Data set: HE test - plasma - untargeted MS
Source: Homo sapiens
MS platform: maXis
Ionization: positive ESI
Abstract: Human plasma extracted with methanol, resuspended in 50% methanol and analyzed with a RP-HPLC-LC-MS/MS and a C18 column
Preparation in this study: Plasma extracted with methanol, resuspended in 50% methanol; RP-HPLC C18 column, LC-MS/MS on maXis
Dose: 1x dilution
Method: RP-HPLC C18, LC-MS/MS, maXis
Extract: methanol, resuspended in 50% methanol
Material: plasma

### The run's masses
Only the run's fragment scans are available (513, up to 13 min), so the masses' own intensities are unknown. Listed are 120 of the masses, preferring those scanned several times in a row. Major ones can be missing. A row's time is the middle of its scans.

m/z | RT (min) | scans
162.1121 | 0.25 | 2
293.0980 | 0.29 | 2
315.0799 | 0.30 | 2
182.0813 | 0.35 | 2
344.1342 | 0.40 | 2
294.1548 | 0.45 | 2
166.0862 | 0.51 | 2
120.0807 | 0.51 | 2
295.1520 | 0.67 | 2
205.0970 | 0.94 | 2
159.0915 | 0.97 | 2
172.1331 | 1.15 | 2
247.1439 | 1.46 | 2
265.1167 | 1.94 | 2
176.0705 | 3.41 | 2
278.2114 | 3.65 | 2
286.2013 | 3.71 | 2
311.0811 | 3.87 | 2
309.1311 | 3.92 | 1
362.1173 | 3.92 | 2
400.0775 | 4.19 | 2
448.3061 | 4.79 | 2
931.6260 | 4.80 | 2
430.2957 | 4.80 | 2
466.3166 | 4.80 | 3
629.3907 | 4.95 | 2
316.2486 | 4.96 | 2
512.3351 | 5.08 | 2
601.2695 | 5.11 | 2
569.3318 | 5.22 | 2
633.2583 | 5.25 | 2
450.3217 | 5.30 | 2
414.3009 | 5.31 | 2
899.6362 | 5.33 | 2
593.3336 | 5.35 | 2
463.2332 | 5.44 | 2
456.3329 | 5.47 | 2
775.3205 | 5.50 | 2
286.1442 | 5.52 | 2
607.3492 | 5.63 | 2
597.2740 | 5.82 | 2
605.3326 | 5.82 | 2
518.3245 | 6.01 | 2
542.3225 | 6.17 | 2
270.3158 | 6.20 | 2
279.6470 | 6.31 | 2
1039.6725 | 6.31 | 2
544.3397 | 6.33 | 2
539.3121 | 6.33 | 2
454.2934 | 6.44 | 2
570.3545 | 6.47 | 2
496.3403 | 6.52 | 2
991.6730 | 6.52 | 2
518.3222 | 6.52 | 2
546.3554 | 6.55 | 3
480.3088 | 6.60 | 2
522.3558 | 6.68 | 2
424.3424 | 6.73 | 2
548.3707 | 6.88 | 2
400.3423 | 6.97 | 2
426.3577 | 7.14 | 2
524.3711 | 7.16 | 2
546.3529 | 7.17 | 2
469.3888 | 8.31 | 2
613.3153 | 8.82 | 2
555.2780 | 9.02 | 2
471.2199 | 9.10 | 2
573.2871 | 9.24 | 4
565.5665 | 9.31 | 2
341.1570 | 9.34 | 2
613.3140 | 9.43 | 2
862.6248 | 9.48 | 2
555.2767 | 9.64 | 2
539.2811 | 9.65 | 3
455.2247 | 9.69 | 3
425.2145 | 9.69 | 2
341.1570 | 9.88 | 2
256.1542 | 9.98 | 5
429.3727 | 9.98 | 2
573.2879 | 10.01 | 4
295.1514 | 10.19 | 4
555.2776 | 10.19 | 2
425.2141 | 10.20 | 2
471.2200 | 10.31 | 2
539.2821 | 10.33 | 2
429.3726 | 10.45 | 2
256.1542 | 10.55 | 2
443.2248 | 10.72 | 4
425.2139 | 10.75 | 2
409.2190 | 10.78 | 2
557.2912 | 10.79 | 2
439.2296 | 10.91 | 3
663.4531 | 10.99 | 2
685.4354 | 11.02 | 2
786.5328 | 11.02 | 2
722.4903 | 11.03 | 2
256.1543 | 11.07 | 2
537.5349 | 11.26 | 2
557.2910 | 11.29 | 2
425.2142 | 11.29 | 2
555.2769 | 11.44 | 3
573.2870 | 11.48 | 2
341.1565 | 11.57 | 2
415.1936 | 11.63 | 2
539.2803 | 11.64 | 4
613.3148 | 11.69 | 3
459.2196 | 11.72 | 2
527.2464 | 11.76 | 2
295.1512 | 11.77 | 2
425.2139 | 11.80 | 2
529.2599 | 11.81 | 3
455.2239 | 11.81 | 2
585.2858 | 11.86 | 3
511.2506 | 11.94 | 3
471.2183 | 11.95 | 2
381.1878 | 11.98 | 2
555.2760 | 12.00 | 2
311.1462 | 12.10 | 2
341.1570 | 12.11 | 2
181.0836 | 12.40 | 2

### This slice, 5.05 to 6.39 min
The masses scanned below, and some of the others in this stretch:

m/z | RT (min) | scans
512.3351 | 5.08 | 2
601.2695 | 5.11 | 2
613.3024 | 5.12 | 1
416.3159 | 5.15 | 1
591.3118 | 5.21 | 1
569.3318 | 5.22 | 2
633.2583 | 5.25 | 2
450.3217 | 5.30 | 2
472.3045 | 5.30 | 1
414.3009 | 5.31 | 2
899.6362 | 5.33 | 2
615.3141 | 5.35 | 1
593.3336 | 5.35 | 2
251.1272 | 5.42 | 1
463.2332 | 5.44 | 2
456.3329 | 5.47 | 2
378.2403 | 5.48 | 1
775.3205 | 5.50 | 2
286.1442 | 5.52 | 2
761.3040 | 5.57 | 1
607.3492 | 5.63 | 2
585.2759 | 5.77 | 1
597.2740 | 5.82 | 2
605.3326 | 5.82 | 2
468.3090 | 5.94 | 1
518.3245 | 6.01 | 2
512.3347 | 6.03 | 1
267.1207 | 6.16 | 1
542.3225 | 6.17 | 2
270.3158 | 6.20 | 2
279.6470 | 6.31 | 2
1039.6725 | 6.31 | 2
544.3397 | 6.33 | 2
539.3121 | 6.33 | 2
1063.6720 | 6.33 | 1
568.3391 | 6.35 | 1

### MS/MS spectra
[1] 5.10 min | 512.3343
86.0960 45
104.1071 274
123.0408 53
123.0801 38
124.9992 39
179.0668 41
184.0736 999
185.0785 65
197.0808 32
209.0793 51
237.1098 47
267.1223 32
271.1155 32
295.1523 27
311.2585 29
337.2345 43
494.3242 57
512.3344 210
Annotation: A weak lead: LPC 16:0;O, C24H50NO8P, [M+H]+.
Annotated peaks:
- 512.3344 = C24H51NO8P+ precursor
- 494.3242 = C24H49NO7P+ (loss of H2O)
- 184.0736 = C5H15NO4P+
- 104.1071 = C5H14NO+
- 86.0960 = C5H12N+

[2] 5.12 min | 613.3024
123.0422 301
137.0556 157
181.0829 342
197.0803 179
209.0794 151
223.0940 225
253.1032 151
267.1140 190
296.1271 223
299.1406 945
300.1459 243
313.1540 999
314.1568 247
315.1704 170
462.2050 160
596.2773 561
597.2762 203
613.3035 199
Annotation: Tentative composition C35H41N4O6+. Class: Tetrapyrroles and derivatives.
Chance of each structure for C35H40N4O6 [M+H]+:
- C=CC1=C(C)C(=Cc2[nH]c(Cc3[nH]c(C=C4NC(=O)C(C)=C4C=C)c(C)c3CCC(=O)OC)c(CCC(=O)OC)c2C)NC1=O, p=16%
- none of these, p=84%
Annotated peaks:
- 613.3035 = C35H41N4O6+ precursor
- 596.2773 = C35H38N3O6+ (loss of NH3)
- 315.1704 = C18H23N2O3+
- 313.1540 = C18H21N2O3+

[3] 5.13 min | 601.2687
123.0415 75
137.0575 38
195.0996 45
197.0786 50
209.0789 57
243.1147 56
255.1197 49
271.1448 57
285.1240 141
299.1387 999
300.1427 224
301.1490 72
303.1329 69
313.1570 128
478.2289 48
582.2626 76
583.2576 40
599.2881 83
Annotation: Tentative composition C33H37N4O7+. A better scan would help confirm this.
Annotated peaks:
- 313.1570 = C21H19N3+•
- 303.1329 = C16H19N2O4+
- 299.1387 = C17H19N2O3+
- 285.1240 = C16H17N2O3+
- 271.1448 = C16H19N2O2+

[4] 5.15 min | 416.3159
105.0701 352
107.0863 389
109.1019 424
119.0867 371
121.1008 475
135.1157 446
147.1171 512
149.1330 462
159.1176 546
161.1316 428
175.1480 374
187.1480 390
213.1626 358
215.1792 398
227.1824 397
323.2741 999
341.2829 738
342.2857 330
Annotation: [M+H-H2O]+ of C26H43NO4; probably Glycolithocholic acid, CC(CCC(=O)NCC(=O)O)C1CCC2C3CCC4CC(O)CCC4(C)C3CCC12C or a near isomer. Class: Steroids and steroid derivatives.
Chance of each structure:
- Glycolithocholic acid, CC(CCC(=O)NCC(=O)O)C1CCC2C3CCC4CC(O)CCC4(C)C3CCC12C as [M+H-H2O]+, p=30%
- CC(CCC(=O)NCC(=O)O)C1CCC2C3CCC4CC=CCC4(C)C3CCC12C as [M+H]+ (in silico), p=3%
- none of these, p=67%
Annotated peaks:
- 341.2829 = C24H37O+ (loss of C2H5NO2)
- 323.2741 = C24H35+ (loss of C2H7NO3)
- 215.1792 = C16H23+
- 187.1480 = C14H19+
- 175.1480 = C13H19+
- 161.1316 = C12H17+
- 159.1176 = C12H15+
- 149.1330 = C11H17+
- 147.1171 = C11H15+
- 121.1008 = C9H13+
- 109.1019 = C8H13+
- 107.0863 = C8H11+
- 105.0701 = C8H9+

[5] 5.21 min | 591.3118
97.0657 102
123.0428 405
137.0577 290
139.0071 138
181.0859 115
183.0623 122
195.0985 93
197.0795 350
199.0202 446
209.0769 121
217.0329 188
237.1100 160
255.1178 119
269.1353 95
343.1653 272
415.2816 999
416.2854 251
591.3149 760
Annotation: [M+Na]+ of C30H48O10; a weak lead is CC(CCC(=O)O)C1CCC2C3C(O)CC4CC(OC5OC(C(=O)O)C(O)C(O)C5O)CCC4(C)C3CCC12C or something close to it. Another ion of the same compound would help confirm this.
Annotated peaks:
- 591.3149 = C30H48NaO10+ precursor
- 415.2816 = C24H40NaO4+ (loss of C6H8O6)
- 269.1353 = C12H22NaO5+
- 217.0329 = C6H10NaO7+
- 183.0623 = C7H12NaO4+
- 97.0657 = C6H9O+

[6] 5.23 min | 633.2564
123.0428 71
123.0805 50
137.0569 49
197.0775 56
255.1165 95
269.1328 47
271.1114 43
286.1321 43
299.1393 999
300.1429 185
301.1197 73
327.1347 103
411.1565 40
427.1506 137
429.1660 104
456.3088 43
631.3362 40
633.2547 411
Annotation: Tentative composition C33H37N4O9+.
Annotated peaks:
- 633.2547 = C33H37N4O9+ precursor
- 429.1660 = C22H25N2O7+
- 427.1506 = C22H23N2O7+
- 327.1347 = C18H19N2O4+
- 299.1393 = C17H19N2O3+
- 271.1114 = C20H15O+
- 269.1328 = C21H17+

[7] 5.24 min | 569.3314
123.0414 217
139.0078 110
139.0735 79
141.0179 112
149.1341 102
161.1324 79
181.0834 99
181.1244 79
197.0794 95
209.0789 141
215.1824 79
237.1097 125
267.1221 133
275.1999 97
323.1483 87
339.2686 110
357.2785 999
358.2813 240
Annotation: Comes out with scan 5, and the two masses fit one molecule, C30H48O10, as [M+Na]+ there and [M+H]+ here. [M+H]+ of C30H48O10; probably CC(CCC(=O)O)C1CCC2C3C(O)CC4CC(OC5OC(C(=O)O)C(O)C(O)C5O)CCC4(C)C3CCC12C or a near isomer. Class: Steroids and steroid derivatives.
Chance of each structure for C30H48O10 [M+H]+:
- deoxycholic acid 3-glucuronide, CC(CCC(=O)O)C1CCC2C3CCC4CC(OC5OC(C(=O)O)C(O)C(O)C5O)CCC4(C)C3CC(O)C12C, p=5%
- CC(CCC(=O)O)C1CCC2C3C(O)CC4CC(OC5OC(C(=O)O)C(O)C(O)C5O)CCC4(C)C3CCC12C, p=5%
- none of these, p=90%
Annotated peaks:
- 357.2785 = C24H37O2+
- 339.2686 = C24H35O+
- 323.1483 = C17H23O6+
- 275.1999 = C18H27O2+
- 161.1324 = C12H17+
- 141.0179 = C6H5O4+

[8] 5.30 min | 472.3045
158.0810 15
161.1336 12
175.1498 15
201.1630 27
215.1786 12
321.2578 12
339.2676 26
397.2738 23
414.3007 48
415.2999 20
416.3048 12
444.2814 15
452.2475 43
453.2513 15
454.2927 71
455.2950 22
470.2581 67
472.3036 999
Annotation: Likely formula C26H43NO5 ([M+Na]+, ion C26H43NNaO5+). Class: Steroids and steroid derivatives.
Chance of each structure for C26H43NO5 [M+Na]+:
- Glycohyodeoxycholic acid, CC(CCC(=O)NCC(=O)O)C1CCC2C3CC(O)C4CC(O)CCC4(C)C3CCC12C, p=9%
- Glycoursodeoxycholic acid, CC(CCC(=O)NCC(=O)O)C1CCC2C3C(O)CC4CC(O)CCC4(C)C3CCC12C, p=4%
- none of these, p=87%
Annotated peaks:
- 472.3036 = C26H43NNaO5+ precursor
- 454.2927 = C26H41NNaO4+ (loss of H2O)
- 414.3007 = C26H40NO3+
- 397.2738 = C26H37O3+
- 339.2676 = C24H35O+
- 321.2578 = C24H33+
- 215.1786 = C16H23+
- 201.1630 = C15H21+
- 158.0810 = C7H12NO3+

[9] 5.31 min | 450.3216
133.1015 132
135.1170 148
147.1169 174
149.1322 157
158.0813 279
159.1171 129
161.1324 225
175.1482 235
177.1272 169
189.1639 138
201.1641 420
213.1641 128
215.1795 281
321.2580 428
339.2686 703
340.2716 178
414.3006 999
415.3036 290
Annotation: Appears at about the same time as scan 8, and together they fit one molecule, C26H43NO5, as [M+Na]+ there and [M+H]+ here. Putatively Glycoursodeoxycholic acid (C26H43NO5, [M+H]+): CC(CCC(=O)NCC(=O)O)C1CCC2C3C(O)CC4CC(O)CCC4(C)C3CCC12C The isomer glycodeoxycholic acid (CC(CCC(=O)NCC(=O)O)C1CCC2C3CCC4CC(O)CCC4(C)C3CC(O)C12C) fits about as well. Belongs to Steroids and steroid derivatives.
Annotated peaks:
- 414.3006 = C26H40NO3+ (loss of 2 H2O)
- 339.2686 = C24H35O+
- 321.2580 = C24H33+
- 215.1795 = C16H23+
- 213.1641 = C16H21+
- 201.1641 = C15H21+
- 189.1639 = C14H21+
- 177.1272 = C12H17O+
- 175.1482 = C13H19+
- 161.1324 = C12H17+
- 159.1171 = C12H15+
- 158.0813 = C7H12NO3+
- 149.1322 = C11H17+
- 147.1169 = C11H15+
- 135.1170 = C10H15+
- 133.1015 = C10H13+

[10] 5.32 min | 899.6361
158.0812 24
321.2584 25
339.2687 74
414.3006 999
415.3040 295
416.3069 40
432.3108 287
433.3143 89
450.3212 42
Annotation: Elutes with scan 9, and together they fit one molecule, C26H43NO5, as [M+H]+ there and [2M+H]+ here. That would make the ion C52H87N2O10+.
Annotated peaks:
- 450.3212 = C26H44NO5+
- 432.3108 = C26H42NO4+
- 414.3006 = C26H40NO3+
- 339.2687 = C24H35O+

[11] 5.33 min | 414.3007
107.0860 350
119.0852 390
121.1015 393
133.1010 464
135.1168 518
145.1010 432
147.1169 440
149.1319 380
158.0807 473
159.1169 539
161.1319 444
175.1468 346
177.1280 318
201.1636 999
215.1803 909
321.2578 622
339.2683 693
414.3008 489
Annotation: Appears at about the same time as scan 9, and together they fit one molecule, C26H43NO5, as [M+H]+ there and [M+H-2H2O]+ here. The ion is then C26H40NO3+.
Annotated peaks:
- 414.3008 = C26H40NO3+ precursor
- 339.2683 = C24H35O+ (loss of C2H5NO2)
- 321.2578 = C24H33+ (loss of C2H7NO3)
- 215.1803 = C16H23+ (loss of C10H17NO3)
- 201.1636 = C15H21+
- 177.1280 = C12H17O+
- 161.1319 = C12H17+
- 159.1169 = C12H15+
- 158.0807 = C7H12NO3+
- 149.1319 = C11H17+
- 147.1169 = C11H15+
- 145.1010 = C11H13+
- 135.1168 = C10H15+
- 133.1010 = C10H13+
- 121.1015 = C9H13+
- 119.0852 = C9H11+
- 107.0860 = C8H11+

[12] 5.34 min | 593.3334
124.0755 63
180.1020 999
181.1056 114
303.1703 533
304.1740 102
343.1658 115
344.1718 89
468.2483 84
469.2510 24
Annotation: [M+H]+ of C33H44N4O6; best candidate, uncertain: Urobilinogen, CCC1=C(C)C(Cc2[nH]c(Cc3[nH]c(CC4NC(=O)C(C)=C4CC)c(C)c3CCC(=O)O)c(CCC(=O)O)c2C)NC1=O. Class: Tetrapyrroles and derivatives.
Chance of each structure for C33H44N4O6 [M+H]+:
- Urobilinogen, CCC1=C(C)C(Cc2[nH]c(Cc3[nH]c(CC4NC(=O)C(C)=C4CC)c(C)c3CCC(=O)O)c(CCC(=O)O)c2C)NC1=O, p=65%
- CCC1=C(C)C(Cc2[nH]c(Cc3[nH]c(CC4NC(=O)C(CC)=C4C)c(C)c3CCC(=O)O)c(CCC(=O)O)c2C)NC1=O, p=6%
- none of these, p=29%
Annotated peaks:
- 468.2483 = C26H34N3O5+ (loss of C7H11NO)
- 343.1658 = C19H23N2O4+
- 303.1703 = C17H23N2O3+
- 180.1020 = C10H14NO2+
- 124.0755 = C7H10NO+

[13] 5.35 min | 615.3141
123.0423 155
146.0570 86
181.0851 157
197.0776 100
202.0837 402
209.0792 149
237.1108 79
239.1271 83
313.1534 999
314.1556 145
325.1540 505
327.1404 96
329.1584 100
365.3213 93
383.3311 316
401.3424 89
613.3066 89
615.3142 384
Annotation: Appears at about the same time as scan 12, and the two masses fit one molecule, C33H44N4O6, as [M+H]+ there and [M+Na]+ here. [M+Na]+ of C33H44N4O6; best candidate, uncertain: Urobilinogen, CCC1=C(C)C(Cc2[nH]c(Cc3[nH]c(CC4NC(=O)C(C)=C4CC)c(C)c3CCC(=O)O)c(CCC(=O)O)c2C)NC1=O. Class: Tetrapyrroles and derivatives. Another ion of the same compound would help confirm this.
Annotated peaks:
- 615.3142 = C33H44N4NaO6+ precursor
- 365.3213 = C27H41+
- 329.1584 = C15H22N4NaO3+
- 325.1540 = C19H21N2O3+
- 313.1534 = C16H22N2NaO3+
- 202.0837 = C10H13NNaO2+

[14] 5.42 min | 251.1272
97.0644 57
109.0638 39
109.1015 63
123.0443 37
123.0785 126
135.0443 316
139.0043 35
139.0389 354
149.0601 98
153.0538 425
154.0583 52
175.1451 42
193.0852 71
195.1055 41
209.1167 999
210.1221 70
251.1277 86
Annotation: Likely formula C14H18O4 ([M+H]+, ion C14H19O4+).
Annotated peaks:
- 251.1277 = C14H19O4+ precursor
- 209.1167 = C12H17O3+ (loss of C2H2O)
- 193.0852 = C11H13O3+ (loss of C3H6O)
- 153.0538 = C8H9O3+ (loss of C6H10O)
- 149.0601 = C9H9O2+ (loss of C5H10O2)
- 139.0389 = C7H7O3+ (loss of C7H12O)
- 135.0443 = C8H7O2+ (loss of C6H12O2)
- 109.1015 = C8H13+ (loss of C6H6O4)
- 97.0644 = C6H9O+ (loss of C8H10O3)

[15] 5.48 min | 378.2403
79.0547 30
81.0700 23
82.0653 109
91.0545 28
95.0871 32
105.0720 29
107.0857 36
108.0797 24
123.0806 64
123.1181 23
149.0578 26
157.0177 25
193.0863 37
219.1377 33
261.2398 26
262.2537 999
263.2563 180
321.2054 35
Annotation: Composition C18H37NO5P+; not identified further. Some main peaks are unassigned, so the spectrum may be mixed.

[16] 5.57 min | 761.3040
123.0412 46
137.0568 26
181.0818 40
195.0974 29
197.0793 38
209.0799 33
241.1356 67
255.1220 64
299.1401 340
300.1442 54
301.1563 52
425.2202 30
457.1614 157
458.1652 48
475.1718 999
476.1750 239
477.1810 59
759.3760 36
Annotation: Likely formula C39H44N4O12 ([M+H]+, ion C39H45N4O12+). Class: Tetrapyrroles and derivatives.
Chance of each structure for C39H44N4O12 [M+H]+:
- Bilirubin glucuronide, C=CC1=C(C)C(=Cc2[nH]c(Cc3[nH]c(C=C4NC(=O)C(C)=C4C=C)c(C)c3CCC(=O)O)c(CCC(=O)OC3OC(C(=O)O)C(O)C(O)C3O)c2C)NC1=O, p=22%
- mono(glucosyluronic acid)bilirubin, C=CC1=C(C)C(=Cc2[nH]c(Cc3[nH]c(C=C4NC(=O)C(C)=C4C=C)c(C)c3CCC(=O)OC3OC(C(=O)O)C(O)C(O)C3O)c(CCC(=O)O)c2C)NC1=O, p=13%
- C=CC1=C(C)C(=Cc2[nH]c(Cc3[nH]c(C=C4NC(=O)C(C)=C4C=C)c(C)c3CCC(=O)O)c(CCC(=O)OC3C(O)OC(C(=O)O)C(O)C3O)c2C)NC1=O, p=12%
- C=CC1=C(C)C(=Cc2[nH]c(Cc3[nH]c(C=C4NC(=O)C(C)=C4C=C)c(C)c3CCC(=O)OC3C(O)C(O)OC(C(=O)O)C3O)c(CCC(=O)O)c2C)NC1=O, p=4%
- C=CC1=C(C)C(=Cc2[nH]c(Cc3[nH]c(C=C4NC(=O)C(C)=C4C=C)c(C)c3CCC(=O)O)c(CCC(=O)OC3C(O)C(O)OC(C(=O)O)C3O)c2C)NC1=O, p=3%
- none of these, p=46%
Annotated peaks:
- 475.1718 = C23H27N2O9+
- 457.1614 = C23H25N2O8+
- 299.1401 = C17H19N2O3+

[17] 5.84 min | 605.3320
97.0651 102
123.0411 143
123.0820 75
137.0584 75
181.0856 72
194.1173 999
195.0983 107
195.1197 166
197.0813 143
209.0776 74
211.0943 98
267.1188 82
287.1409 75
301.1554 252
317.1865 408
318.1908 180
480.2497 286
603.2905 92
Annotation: Likely formula C34H44N4O6 ([M+H]+, ion C34H45N4O6+). Class: Tetrapyrroles and derivatives.
Annotated peaks:
- 480.2497 = C27H34N3O5+ (loss of C7H11NO)
- 317.1865 = C18H25N2O3+
- 301.1554 = C17H21N2O3+
- 194.1173 = C11H16NO2+
- 97.0651 = C6H9O+

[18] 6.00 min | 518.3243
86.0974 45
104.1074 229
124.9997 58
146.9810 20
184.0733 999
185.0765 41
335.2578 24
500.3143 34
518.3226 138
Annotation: Likely formula C26H48NO7P ([M+H]+, ion C26H49NO7P+). Class: Glycerophospholipids.
Annotated peaks:
- 518.3226 = C26H49NO7P+ precursor
- 184.0733 = C5H15NO4P+
- 124.9997 = C2H6O4P+
- 104.1074 = C5H14NO+
- 86.0974 = C5H12N+

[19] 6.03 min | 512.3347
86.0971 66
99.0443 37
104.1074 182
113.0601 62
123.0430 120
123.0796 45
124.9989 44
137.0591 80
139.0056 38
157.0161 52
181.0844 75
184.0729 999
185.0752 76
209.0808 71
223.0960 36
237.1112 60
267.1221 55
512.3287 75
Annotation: Likely formula C24H50NO8P ([M+H]+, ion C24H51NO8P+). Class: Glycerophospholipids.
Annotated peaks:
- 512.3287 = C24H51NO8P+ precursor
- 184.0729 = C5H15NO4P+
- 124.9989 = C2H6O4P+
- 113.0601 = C6H9O2+
- 104.1074 = C5H14NO+
- 86.0971 = C5H12N+

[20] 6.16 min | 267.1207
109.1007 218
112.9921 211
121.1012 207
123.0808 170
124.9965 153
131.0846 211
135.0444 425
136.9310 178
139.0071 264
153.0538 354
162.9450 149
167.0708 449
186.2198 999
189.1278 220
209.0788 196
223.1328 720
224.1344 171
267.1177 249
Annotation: Small ions: 121.1012 C9H13+, 109.1007 C8H13+. No confident formula. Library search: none.

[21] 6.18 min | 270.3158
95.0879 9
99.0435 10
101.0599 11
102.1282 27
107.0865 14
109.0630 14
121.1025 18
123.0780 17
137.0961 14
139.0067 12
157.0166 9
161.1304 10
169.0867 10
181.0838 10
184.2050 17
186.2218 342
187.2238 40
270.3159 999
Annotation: Composition C18H40N+; not identified further. Class: Organonitrogen compounds. A better scan would help confirm this.
Annotated peaks:
- 270.3159 = C18H40N+ precursor
- 186.2218 = C12H28N+ (loss of C6H12)
- 102.1282 = C6H16N+ (loss of C12H24)

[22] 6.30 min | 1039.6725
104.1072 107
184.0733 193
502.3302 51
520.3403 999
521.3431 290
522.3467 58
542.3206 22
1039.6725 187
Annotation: Tentative composition C52H101N2O14P2+. Some main peaks are unassigned, so the spectrum may be mixed.

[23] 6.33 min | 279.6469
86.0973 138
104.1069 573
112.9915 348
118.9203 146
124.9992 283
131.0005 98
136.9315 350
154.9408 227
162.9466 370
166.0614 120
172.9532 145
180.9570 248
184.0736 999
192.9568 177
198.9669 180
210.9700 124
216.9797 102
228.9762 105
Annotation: No confident formula. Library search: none.

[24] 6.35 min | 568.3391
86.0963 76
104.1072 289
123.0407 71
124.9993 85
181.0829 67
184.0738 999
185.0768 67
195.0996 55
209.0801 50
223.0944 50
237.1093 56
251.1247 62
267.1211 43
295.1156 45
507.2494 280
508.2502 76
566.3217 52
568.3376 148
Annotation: Likely the lipid LPC 22:6 (C30H50NO7P, [M+H]+).
Annotated peaks:
- 568.3376 = C30H51NO7P+ precursor
- 184.0738 = C5H15NO4P+
- 124.9993 = C2H6O4P+
- 104.1072 = C5H14NO+
- 86.0963 = C5H12N+

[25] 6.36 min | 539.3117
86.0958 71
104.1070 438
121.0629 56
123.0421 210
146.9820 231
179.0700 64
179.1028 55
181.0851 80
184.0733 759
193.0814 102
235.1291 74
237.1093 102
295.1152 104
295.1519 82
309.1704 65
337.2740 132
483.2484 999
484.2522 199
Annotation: Precursor loses C4H8 to 483.2484. Small ions: 104.1070 C5H14NO+. Often a marker: 104.1070 (choline); isomers are possible. No confident formula. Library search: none.

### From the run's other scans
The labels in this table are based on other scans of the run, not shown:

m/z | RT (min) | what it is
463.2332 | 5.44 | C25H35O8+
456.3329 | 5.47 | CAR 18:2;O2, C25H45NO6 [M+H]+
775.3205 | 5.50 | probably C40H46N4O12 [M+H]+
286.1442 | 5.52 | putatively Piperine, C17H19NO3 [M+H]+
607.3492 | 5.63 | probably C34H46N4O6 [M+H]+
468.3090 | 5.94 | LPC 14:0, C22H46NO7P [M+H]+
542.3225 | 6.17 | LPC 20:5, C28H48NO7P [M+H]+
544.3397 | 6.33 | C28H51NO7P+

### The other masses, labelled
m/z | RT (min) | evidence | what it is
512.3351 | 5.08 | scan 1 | tentatively LPC 16:0;O, C24H50NO8P [M+H]+
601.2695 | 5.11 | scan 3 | tentatively C33H37N4O7+
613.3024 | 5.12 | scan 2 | tentatively C35H41N4O6+
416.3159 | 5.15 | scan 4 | likely Glycolithocholic acid or an isomer, C26H43NO4 [M+H-H2O]+
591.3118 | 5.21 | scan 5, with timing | probably [M+Na]+ of the molecule that gives 569.3318 (C30H48O10)
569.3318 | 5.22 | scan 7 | likely CC(CCC(=O)O)C1CCC2C3C(O)CC4CC(OC5OC(C(=O)O)C(O)C(O)C5O)CCC4(C)C3CCC12C or an isomer, C30H48O10 [M+H]+
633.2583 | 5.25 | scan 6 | tentatively C33H37N4O9+
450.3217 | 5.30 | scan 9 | putatively Glycoursodeoxycholic acid or an isomer, C26H43NO5 [M+H]+
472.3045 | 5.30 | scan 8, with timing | probably [M+Na]+ of the molecule that gives 450.3217 (putatively Glycoursodeoxycholic acid or an isomer)
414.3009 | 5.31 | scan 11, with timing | probably [M+H-2H2O]+ of the molecule that gives 450.3217 (putatively Glycoursodeoxycholic acid or an isomer)
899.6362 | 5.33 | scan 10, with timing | probably [2M+H]+ of the molecule that gives 450.3217 (putatively Glycoursodeoxycholic acid or an isomer)
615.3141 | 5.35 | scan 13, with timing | probably [M+Na]+ of the molecule that gives 593.3336 (tentatively Urobilinogen)
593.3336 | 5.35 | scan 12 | tentatively Urobilinogen, C33H44N4O6 [M+H]+
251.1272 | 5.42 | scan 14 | probably C14H18O4 [M+H]+
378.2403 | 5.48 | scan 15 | probably C18H37NO5P+ (the spectrum may be mixed)
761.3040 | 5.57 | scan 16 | probably C39H44N4O12 [M+H]+
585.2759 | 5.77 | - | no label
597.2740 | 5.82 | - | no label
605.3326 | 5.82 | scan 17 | probably C34H44N4O6 [M+H]+
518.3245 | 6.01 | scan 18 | probably C26H48NO7P [M+H]+
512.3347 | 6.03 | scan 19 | probably C24H50NO8P [M+H]+
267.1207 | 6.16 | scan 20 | no label
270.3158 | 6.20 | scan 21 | probably C18H40N+
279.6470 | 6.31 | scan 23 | no label
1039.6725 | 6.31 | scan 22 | tentatively C52H101N2O14P2+ (the spectrum may be mixed)
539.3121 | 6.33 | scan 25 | no label
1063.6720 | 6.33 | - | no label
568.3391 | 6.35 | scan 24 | likely LPC 22:6, C30H50NO7P [M+H]+

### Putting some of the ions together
- At 5.22 min, 2 masses probably come from one molecule, likely CC(CCC(=O)O)C1CCC2C3C(O)CC4CC(OC5OC(C(=O)O)C(O)C(O)C5O)CCC4(C)C3CCC12C or an isomer (C30H48O10): 569.3318 [M+H]+ and 591.3118 [M+Na]+.
- At 5.30 min, 4 masses probably come from one molecule, putatively Glycoursodeoxycholic acid or an isomer (C26H43NO5): 450.3217 [M+H]+, 472.3045 [M+Na]+, 414.3009 [M+H-2H2O]+ and 899.6362 [2M+H]+.
- At 5.35 min, 2 masses probably come from one molecule, tentatively Urobilinogen (C33H44N4O6): 593.3336 [M+H]+ and 615.3141 [M+Na]+.